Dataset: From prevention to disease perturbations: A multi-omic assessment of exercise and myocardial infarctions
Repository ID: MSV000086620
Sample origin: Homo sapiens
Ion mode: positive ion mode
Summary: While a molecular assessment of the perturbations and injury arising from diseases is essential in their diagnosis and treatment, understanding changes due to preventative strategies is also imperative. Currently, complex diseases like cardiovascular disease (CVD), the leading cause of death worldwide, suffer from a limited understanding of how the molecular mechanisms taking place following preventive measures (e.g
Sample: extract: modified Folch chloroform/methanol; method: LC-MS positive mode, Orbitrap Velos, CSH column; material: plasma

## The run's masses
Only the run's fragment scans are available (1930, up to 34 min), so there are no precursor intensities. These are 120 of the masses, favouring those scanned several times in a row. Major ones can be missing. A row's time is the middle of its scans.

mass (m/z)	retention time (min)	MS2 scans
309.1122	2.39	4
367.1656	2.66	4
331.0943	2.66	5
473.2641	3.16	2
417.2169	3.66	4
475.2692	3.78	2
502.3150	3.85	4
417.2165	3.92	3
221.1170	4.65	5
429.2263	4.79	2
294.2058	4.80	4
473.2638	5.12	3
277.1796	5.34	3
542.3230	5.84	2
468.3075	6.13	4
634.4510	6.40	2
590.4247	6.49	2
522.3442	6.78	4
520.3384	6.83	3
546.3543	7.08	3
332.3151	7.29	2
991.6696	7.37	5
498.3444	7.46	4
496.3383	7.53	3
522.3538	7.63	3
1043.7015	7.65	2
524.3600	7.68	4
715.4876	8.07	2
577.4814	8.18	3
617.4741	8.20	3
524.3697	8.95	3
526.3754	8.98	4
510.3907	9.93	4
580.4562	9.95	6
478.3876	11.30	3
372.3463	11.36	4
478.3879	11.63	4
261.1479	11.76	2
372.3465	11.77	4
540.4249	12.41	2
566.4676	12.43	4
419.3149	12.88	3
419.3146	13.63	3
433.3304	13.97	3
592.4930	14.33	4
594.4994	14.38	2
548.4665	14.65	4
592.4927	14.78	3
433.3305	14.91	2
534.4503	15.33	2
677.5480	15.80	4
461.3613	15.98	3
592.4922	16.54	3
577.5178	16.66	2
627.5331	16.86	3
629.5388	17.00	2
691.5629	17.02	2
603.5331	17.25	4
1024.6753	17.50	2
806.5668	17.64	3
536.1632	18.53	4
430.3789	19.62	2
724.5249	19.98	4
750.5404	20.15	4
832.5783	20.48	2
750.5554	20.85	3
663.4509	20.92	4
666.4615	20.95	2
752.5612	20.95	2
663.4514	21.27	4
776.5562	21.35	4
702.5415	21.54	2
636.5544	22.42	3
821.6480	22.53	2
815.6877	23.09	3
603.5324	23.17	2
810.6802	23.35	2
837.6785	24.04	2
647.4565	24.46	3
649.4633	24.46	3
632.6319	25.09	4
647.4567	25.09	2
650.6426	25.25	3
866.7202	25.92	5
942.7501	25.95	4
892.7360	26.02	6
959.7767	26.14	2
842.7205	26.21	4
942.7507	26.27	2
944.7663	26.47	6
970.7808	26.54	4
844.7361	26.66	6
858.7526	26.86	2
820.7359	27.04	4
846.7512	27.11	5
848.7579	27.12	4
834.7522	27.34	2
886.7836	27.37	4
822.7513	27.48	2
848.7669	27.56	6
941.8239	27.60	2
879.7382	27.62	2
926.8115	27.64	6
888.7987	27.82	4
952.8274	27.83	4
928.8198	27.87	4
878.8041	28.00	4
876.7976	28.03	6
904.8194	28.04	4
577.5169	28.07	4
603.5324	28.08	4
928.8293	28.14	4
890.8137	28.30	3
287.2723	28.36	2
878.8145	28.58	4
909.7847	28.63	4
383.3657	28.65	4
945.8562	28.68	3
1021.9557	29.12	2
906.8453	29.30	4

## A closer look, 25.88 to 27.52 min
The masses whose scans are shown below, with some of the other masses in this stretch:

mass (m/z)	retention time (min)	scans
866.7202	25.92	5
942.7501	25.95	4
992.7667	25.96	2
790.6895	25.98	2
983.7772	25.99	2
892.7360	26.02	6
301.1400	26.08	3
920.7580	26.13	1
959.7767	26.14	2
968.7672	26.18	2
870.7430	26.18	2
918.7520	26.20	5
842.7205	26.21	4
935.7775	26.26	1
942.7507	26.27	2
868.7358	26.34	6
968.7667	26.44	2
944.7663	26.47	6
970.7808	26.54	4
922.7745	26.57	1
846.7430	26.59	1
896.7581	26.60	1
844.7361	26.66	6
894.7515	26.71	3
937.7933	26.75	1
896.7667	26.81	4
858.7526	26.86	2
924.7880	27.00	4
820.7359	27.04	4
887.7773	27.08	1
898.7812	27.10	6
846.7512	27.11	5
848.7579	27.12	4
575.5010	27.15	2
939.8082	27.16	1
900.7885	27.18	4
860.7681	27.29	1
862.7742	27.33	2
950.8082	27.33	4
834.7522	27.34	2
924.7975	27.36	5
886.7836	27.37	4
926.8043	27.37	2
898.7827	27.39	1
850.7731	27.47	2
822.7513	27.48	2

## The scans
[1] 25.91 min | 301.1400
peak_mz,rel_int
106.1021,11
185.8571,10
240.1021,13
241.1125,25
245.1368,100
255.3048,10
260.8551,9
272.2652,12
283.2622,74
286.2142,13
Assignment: Tentative composition C16H22NaO4+. A better scan would help confirm this.

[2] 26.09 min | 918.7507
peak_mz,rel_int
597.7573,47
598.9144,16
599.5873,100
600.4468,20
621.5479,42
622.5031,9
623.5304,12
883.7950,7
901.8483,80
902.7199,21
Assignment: Tentative composition C59H100NO6+.

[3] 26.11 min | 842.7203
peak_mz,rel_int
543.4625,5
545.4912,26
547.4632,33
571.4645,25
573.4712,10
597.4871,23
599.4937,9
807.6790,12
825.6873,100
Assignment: Ion formula C53H96NO6+; adduct and structure open. A better scan would help confirm this.

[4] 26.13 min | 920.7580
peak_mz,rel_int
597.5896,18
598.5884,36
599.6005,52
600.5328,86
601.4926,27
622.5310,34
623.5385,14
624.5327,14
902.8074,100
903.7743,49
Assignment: Tentative composition C59H100NO6+. The selected precursor is its M+2 isotope peak.

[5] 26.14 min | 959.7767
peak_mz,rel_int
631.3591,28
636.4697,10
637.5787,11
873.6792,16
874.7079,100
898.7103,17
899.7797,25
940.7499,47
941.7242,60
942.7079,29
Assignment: Tentative composition C61H103N2O6+. This ion alone may not settle the call.

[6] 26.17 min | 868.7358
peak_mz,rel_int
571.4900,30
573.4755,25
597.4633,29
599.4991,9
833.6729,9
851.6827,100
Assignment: Tentative composition C55H98NO6+. Much of the strong signal is not assigned to this ion.

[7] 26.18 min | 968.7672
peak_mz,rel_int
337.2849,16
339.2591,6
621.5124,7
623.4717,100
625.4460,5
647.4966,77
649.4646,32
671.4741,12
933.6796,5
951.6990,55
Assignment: Tentative composition C63H102NO6+.

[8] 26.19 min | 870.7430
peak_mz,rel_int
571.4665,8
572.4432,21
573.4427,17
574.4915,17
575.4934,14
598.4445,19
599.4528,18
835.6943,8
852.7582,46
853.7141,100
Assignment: Ion formula C55H98NO6+; adduct and structure open. Likely class: Glycerolipids. The selected precursor is its M+2 isotope peak.

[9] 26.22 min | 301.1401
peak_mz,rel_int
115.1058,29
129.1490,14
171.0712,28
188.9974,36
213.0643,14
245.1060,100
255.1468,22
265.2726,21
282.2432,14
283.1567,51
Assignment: Tentative composition C16H22NaO4+. A better scan would help confirm this.

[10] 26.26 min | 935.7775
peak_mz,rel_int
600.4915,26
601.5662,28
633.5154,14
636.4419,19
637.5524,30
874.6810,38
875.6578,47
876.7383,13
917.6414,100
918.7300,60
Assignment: Tentative composition C59H103N2O6+. This ion alone may not settle the call.

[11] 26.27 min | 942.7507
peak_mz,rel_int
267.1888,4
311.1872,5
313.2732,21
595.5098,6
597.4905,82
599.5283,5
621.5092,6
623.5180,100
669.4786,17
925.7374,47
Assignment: Tentative composition C61H100NO6+. Likely class: Glycerolipids.
Fragment ions: 313.2732 C19H37O3+; 597.4905 C42H63NO+•; 621.5092 C38H69O6+; 623.5180 C45H67O+

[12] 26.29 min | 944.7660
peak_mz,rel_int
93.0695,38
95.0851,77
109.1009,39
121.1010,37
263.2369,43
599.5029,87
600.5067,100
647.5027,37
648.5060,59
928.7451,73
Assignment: triacylglycerol; TG 58:10; C61H98O6; [M+NH4]+.
Fragment ions: 93.0695 C7H9+; 95.0851 C7H11+; 109.1009 C8H13+; 121.1010 C9H13+; 263.2369 C18H31O+; 599.5029 C39H67O4+; 647.5027 C43H67O4+

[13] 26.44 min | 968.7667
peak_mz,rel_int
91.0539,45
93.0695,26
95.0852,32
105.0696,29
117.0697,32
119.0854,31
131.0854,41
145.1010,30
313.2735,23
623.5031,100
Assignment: triacylglycerol; TG 60:12; C63H98O6; [M+NH4]+.
Fragment ions: 91.0539 C7H7+; 93.0695 C7H9+; 95.0852 C7H11+; 105.0696 C8H9+; 117.0697 C9H9+; 119.0854 C9H11+; 131.0854 C10H11+; 145.1010 C11H13+; 313.2735 C19H37O3+; 623.5031 C41H67O4+

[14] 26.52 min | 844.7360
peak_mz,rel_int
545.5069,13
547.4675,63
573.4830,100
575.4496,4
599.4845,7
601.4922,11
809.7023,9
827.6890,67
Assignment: Lipid: TG 50:4 (C53H94O6, [M+NH4]+).
Fragment ions: 809.7023 C53H93O5+ (H2O + NH3 lost)

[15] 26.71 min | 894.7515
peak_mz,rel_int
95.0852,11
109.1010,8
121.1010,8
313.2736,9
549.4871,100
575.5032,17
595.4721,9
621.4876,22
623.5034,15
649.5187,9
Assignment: Lipid: TG 54:7 (C57H96O6, [M+NH4]+).
Fragment ions: 95.0852 C7H11+; 109.1010 C8H13+; 121.1010 C9H13+; 313.2736 C19H37O3+; 549.4871 C35H65O4+; 575.5032 C37H67O4+; 595.4721 C39H63O4+; 621.4876 C41H65O4+; 623.5034 C41H67O4+; 649.5187 C43H69O4+

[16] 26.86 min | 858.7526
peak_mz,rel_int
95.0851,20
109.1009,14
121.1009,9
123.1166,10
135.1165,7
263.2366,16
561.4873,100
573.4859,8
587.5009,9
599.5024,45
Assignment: Lipid: TG 51:4 (C54H96O6, [M+NH4]+). Only the total of carbons and double bonds is known.
Fragment ions: 95.0851 C7H11+; 109.1009 C8H13+; 121.1009 C9H13+; 123.1166 C9H15+; 135.1165 C10H15+; 263.2366 C18H31O+; 561.4873 C36H65O4+; 573.4859 C37H65O4+; 587.5009 C38H67O4+; 599.5024 C39H67O4+

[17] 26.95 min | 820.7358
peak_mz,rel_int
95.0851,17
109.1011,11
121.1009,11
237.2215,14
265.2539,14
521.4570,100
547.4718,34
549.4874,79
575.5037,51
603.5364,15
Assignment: Level 3: TG 48:2 | C51H94O6 | [M+NH4]+.
Fragment ions: 95.0851 C7H11+; 109.1011 C8H13+; 121.1009 C9H13+; 237.2215 C16H29O+; 521.4570 C33H61O4+; 547.4718 C35H63O4+; 549.4874 C35H65O4+; 575.5037 C37H67O4+

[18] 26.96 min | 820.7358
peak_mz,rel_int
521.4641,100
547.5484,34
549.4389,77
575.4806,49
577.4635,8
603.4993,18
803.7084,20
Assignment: Tentative composition C51H98NO6+.

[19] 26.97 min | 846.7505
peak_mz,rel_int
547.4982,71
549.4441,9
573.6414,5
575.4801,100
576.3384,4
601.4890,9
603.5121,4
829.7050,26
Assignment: Ion formula C53H100NO6+; adduct and structure open. A better scan would help confirm this. Much of the strong signal is not assigned to this ion.

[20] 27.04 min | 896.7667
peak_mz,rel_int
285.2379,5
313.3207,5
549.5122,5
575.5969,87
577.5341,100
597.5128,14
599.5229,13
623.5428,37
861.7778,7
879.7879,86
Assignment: Tentative composition C57H102NO6+. Likely class: Glycerolipids.
Fragment ions: 577.5341 C41H69O+; 597.5128 C39H67NO3+•; 599.5229 C36H71O6+

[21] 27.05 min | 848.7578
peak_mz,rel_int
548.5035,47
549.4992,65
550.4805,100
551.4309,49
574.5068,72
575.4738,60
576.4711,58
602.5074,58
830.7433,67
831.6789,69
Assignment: Tentative composition C53H100NO6+. The selected precursor is its M+2 isotope peak.

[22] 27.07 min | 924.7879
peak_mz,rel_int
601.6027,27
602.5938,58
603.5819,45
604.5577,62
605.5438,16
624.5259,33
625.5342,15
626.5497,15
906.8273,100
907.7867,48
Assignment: Tentative composition C59H104NO6+. The selected precursor is its M+2 isotope peak.

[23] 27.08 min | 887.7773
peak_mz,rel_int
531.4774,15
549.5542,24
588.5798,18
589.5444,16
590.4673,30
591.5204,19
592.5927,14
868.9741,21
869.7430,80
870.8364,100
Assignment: Tentative composition C55H103N2O6+. This ion alone may not settle the call.

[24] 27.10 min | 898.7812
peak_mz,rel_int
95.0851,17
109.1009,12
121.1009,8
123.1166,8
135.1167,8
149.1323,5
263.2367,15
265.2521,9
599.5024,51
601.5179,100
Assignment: Level 3: TG 54:5 | C57H100O6 | [M+NH4]+.
Fragment ions: 95.0851 C7H11+; 109.1009 C8H13+; 121.1009 C9H13+; 123.1166 C9H15+; 135.1167 C10H15+; 149.1323 C11H17+; 263.2367 C18H31O+; 265.2521 C18H33O+; 599.5024 C39H67O4+; 601.5179 C39H69O4+

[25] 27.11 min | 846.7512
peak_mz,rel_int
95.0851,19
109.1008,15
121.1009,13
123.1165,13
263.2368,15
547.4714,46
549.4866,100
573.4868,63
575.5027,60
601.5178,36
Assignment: Lipid: TG 50:3 (C53H96O6, [M+NH4]+). Only the total of carbons and double bonds is known.
Fragment ions: 95.0851 C7H11+; 109.1008 C8H13+; 121.1009 C9H13+; 123.1165 C9H15+; 263.2368 C18H31O+; 547.4714 C35H63O4+; 549.4866 C35H65O4+; 573.4868 C37H65O4+; 575.5027 C37H67O4+; 601.5178 C39H69O4+

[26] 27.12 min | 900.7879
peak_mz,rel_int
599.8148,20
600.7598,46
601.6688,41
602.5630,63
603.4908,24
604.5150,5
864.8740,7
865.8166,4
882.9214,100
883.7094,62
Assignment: Tentative composition C57H104NO6+. The selected precursor is its M+2 isotope peak.

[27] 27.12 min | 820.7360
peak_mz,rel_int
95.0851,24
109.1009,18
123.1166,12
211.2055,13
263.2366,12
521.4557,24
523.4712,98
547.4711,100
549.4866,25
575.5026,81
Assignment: [M+NH4]+ of TG 48:2, C51H94O6 (rule-based lipid annotation).
Fragment ions: 95.0851 C7H11+; 109.1009 C8H13+; 123.1166 C9H15+; 211.2055 C14H27O+; 263.2366 C18H31O+; 521.4557 C33H61O4+; 523.4712 C33H63O4+; 547.4711 C35H63O4+; 549.4866 C35H65O4+; 575.5026 C37H67O4+

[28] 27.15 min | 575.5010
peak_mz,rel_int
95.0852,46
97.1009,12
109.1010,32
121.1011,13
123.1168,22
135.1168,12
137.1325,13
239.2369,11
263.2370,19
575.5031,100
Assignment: Ion formula C37H67O4+; adduct and structure open. Likely class: Glycerolipids.
Fragment ions: 95.0852 C7H11+; 97.1009 C7H13+; 109.1010 C8H13+; 121.1011 C9H13+; 123.1168 C9H15+; 135.1168 C10H15+; 137.1325 C10H17+; 239.2369 C16H31O+; 263.2370 C18H31O+; 575.5031 C37H67O4+ precursor

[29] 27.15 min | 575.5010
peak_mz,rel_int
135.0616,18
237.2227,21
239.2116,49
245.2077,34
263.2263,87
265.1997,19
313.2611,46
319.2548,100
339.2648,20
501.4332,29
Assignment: Tentative composition C37H67O4+. A better scan would help confirm this. Much of the strong signal is not assigned to this ion.

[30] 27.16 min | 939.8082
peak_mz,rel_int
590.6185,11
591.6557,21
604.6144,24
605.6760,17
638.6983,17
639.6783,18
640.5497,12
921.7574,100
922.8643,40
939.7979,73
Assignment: Tentative composition C59H107N2O6+. This ion alone may not settle the call.

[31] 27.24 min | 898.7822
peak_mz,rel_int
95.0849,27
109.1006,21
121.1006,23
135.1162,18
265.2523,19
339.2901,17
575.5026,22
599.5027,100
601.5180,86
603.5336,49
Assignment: triacylglycerol; TG 54:5; C57H100O6; [M+NH4]+.
Fragment ions: 95.0849 C7H11+; 109.1006 C8H13+; 121.1006 C9H13+; 135.1162 C10H15+; 265.2523 C18H33O+; 339.2901 C21H39O3+; 575.5026 C37H67O4+; 599.5027 C39H67O4+; 601.5180 C39H69O4+; 603.5336 C39H71O4+

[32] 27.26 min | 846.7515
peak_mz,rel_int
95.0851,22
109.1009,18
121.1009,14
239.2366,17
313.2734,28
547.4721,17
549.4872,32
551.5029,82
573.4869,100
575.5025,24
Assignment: [M+NH4]+ of TG 50:3, C53H96O6 (rule-based lipid annotation).
Fragment ions: 95.0851 C7H11+; 109.1009 C8H13+; 121.1009 C9H13+; 239.2366 C16H31O+; 313.2734 C19H37O3+; 547.4721 C35H63O4+; 549.4872 C35H65O4+; 551.5029 C35H67O4+; 573.4869 C37H65O4+; 575.5025 C37H67O4+

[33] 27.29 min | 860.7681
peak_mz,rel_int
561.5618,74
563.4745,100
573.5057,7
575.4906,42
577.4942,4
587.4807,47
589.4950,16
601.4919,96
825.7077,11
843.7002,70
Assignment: Ion formula C54H102NO6+; adduct and structure open. Much of the strong signal is not assigned to this ion.

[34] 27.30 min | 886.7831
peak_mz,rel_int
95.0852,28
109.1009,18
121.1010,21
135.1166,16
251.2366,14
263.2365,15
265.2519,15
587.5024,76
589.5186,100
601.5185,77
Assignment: Lipid: TG 53:4 (C56H100O6, [M+NH4]+).
Fragment ions: 95.0852 C7H11+; 109.1009 C8H13+; 121.1010 C9H13+; 135.1166 C10H15+; 251.2366 C17H31O+; 263.2365 C18H31O+; 265.2519 C18H33O+; 587.5024 C38H67O4+; 589.5186 C38H69O4+; 601.5185 C39H69O4+

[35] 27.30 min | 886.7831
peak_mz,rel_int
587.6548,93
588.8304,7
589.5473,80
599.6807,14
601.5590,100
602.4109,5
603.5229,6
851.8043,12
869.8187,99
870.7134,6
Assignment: Tentative composition C56H104NO6+.

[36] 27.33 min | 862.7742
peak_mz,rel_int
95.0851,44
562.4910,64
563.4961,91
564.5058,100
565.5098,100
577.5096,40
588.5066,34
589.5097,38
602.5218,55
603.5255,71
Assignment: Tentative composition C54H102NO6+. The selected precursor is its M+2 isotope peak.

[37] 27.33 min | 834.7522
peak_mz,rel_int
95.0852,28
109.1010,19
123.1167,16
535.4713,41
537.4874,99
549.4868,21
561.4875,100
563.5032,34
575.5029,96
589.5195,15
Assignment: Lipid: TG 49:2 (C52H96O6, [M+NH4]+). Sum composition; the individual chains are not resolved.
Fragment ions: 95.0852 C7H11+; 109.1010 C8H13+; 123.1167 C9H15+; 535.4713 C34H63O4+; 537.4874 C34H65O4+; 549.4868 C35H65O4+; 561.4875 C36H65O4+; 563.5032 C36H67O4+; 575.5029 C37H67O4+; 589.5195 C38H69O4+

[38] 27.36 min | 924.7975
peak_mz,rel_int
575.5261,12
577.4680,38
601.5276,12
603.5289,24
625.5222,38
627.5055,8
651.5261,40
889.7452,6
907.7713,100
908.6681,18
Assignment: Ion formula C59H106NO6+; adduct and structure open. Likely class: Glycerolipids.
Fragment ions: 575.5261 C37H69NO3+•; 577.4680 C35H63NO5+•; 907.7713 C59H103O6+ (NH3 lost)

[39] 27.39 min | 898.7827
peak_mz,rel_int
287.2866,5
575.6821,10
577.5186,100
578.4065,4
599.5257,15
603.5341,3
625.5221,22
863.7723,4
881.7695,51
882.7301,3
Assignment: Tentative composition C57H104NO6+.
Fragment ions: 577.5186 C37H69O4+

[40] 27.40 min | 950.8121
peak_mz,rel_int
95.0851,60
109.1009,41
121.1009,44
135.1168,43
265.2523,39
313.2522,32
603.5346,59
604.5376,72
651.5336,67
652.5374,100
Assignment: Lipid: TG 58:7 (C61H104O6, [M+NH4]+).
Fragment ions: 95.0851 C7H11+; 109.1009 C8H13+; 121.1009 C9H13+; 135.1168 C10H15+; 265.2523 C18H33O+; 313.2522 C22H33O+; 603.5346 C39H71O4+; 651.5336 C43H71O4+

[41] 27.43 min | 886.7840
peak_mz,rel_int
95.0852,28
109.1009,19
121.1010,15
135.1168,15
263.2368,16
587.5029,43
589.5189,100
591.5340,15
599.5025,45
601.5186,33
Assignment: Lipid: TG 53:4 (C56H100O6, [M+NH4]+).
Fragment ions: 95.0852 C7H11+; 109.1009 C8H13+; 121.1010 C9H13+; 135.1168 C10H15+; 263.2368 C18H31O+; 587.5029 C38H67O4+; 589.5189 C38H69O4+; 591.5340 C38H71O4+; 599.5025 C39H67O4+; 601.5186 C39H69O4+

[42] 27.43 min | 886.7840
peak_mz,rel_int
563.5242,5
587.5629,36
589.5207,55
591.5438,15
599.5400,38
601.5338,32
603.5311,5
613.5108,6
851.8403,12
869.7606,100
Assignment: Ion formula C56H104NO6+; adduct and structure open. Likely class: Glycerolipids.
Fragment ions: 587.5629 C39H73NO2+•; 599.5400 C40H71O3+; 869.7606 C56H101O6+ (NH3 lost)

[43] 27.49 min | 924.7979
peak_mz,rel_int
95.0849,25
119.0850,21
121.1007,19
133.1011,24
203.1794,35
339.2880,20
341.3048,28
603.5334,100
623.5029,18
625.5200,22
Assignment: triacylglycerol; TG 56:6; C59H102O6; [M+NH4]+.
Fragment ions: 95.0849 C7H11+; 119.0850 C9H11+; 121.1007 C9H13+; 133.1011 C10H13+; 203.1794 C15H23+; 339.2880 C21H39O3+; 341.3048 C21H41O3+; 603.5334 C39H71O4+; 623.5029 C41H67O4+; 625.5200 C41H69O4+

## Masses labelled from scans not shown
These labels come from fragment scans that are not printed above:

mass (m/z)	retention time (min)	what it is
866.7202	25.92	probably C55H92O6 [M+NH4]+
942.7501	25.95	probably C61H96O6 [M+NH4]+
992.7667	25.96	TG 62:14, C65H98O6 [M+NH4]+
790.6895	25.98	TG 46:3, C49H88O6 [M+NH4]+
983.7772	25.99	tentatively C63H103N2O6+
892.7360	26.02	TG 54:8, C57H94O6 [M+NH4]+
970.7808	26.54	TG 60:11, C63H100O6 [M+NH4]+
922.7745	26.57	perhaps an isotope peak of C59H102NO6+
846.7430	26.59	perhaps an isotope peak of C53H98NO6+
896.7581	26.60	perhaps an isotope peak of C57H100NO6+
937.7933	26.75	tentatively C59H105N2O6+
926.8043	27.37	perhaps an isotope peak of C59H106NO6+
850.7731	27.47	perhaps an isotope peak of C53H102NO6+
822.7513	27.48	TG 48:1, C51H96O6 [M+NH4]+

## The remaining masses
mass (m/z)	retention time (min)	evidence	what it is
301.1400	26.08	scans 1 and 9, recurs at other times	tentatively C16H22NaO4+ (perhaps background, or a peak's tail)
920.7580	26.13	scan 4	perhaps an isotope peak of C59H100NO6+
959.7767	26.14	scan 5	tentatively C61H103N2O6+
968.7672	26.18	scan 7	tentatively C63H102NO6+
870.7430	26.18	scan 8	perhaps an isotope peak of C55H98NO6+
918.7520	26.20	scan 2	tentatively C59H100NO6+
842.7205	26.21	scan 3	probably C53H96NO6+
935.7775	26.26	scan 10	tentatively C59H103N2O6+
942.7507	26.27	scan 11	tentatively C61H100NO6+
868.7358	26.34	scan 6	tentatively C55H98NO6+ (the spectrum may be mixed)
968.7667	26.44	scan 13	TG 60:12, C63H98O6 [M+NH4]+
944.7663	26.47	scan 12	TG 58:10, C61H98O6 [M+NH4]+
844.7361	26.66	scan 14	TG 50:4, C53H94O6 [M+NH4]+
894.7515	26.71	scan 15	TG 54:7, C57H96O6 [M+NH4]+
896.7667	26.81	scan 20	tentatively C57H102NO6+
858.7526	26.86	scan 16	TG 51:4, C54H96O6 [M+NH4]+
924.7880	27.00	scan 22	perhaps an isotope peak of C59H104NO6+
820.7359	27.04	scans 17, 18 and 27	TG 48:2, C51H94O6 [M+NH4]+
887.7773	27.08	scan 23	tentatively C55H103N2O6+
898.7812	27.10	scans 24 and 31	TG 54:5, C57H100O6 [M+NH4]+
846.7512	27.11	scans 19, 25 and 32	TG 50:3, C53H96O6 [M+NH4]+
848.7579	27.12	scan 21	perhaps an isotope peak of C53H100NO6+
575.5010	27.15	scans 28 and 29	C37H67O4+
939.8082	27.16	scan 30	tentatively C59H107N2O6+
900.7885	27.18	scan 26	perhaps an isotope peak of C57H104NO6+
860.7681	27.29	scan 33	probably C54H102NO6+ (the spectrum may be mixed)
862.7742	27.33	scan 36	perhaps an isotope peak of C54H102NO6+
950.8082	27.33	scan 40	TG 58:7, C61H104O6 [M+NH4]+
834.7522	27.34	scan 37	TG 49:2, C52H96O6 [M+NH4]+
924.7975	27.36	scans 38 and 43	TG 56:6, C59H102O6 [M+NH4]+
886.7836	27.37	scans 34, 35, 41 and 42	TG 53:4, C56H100O6 [M+NH4]+
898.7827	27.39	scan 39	tentatively C57H104NO6+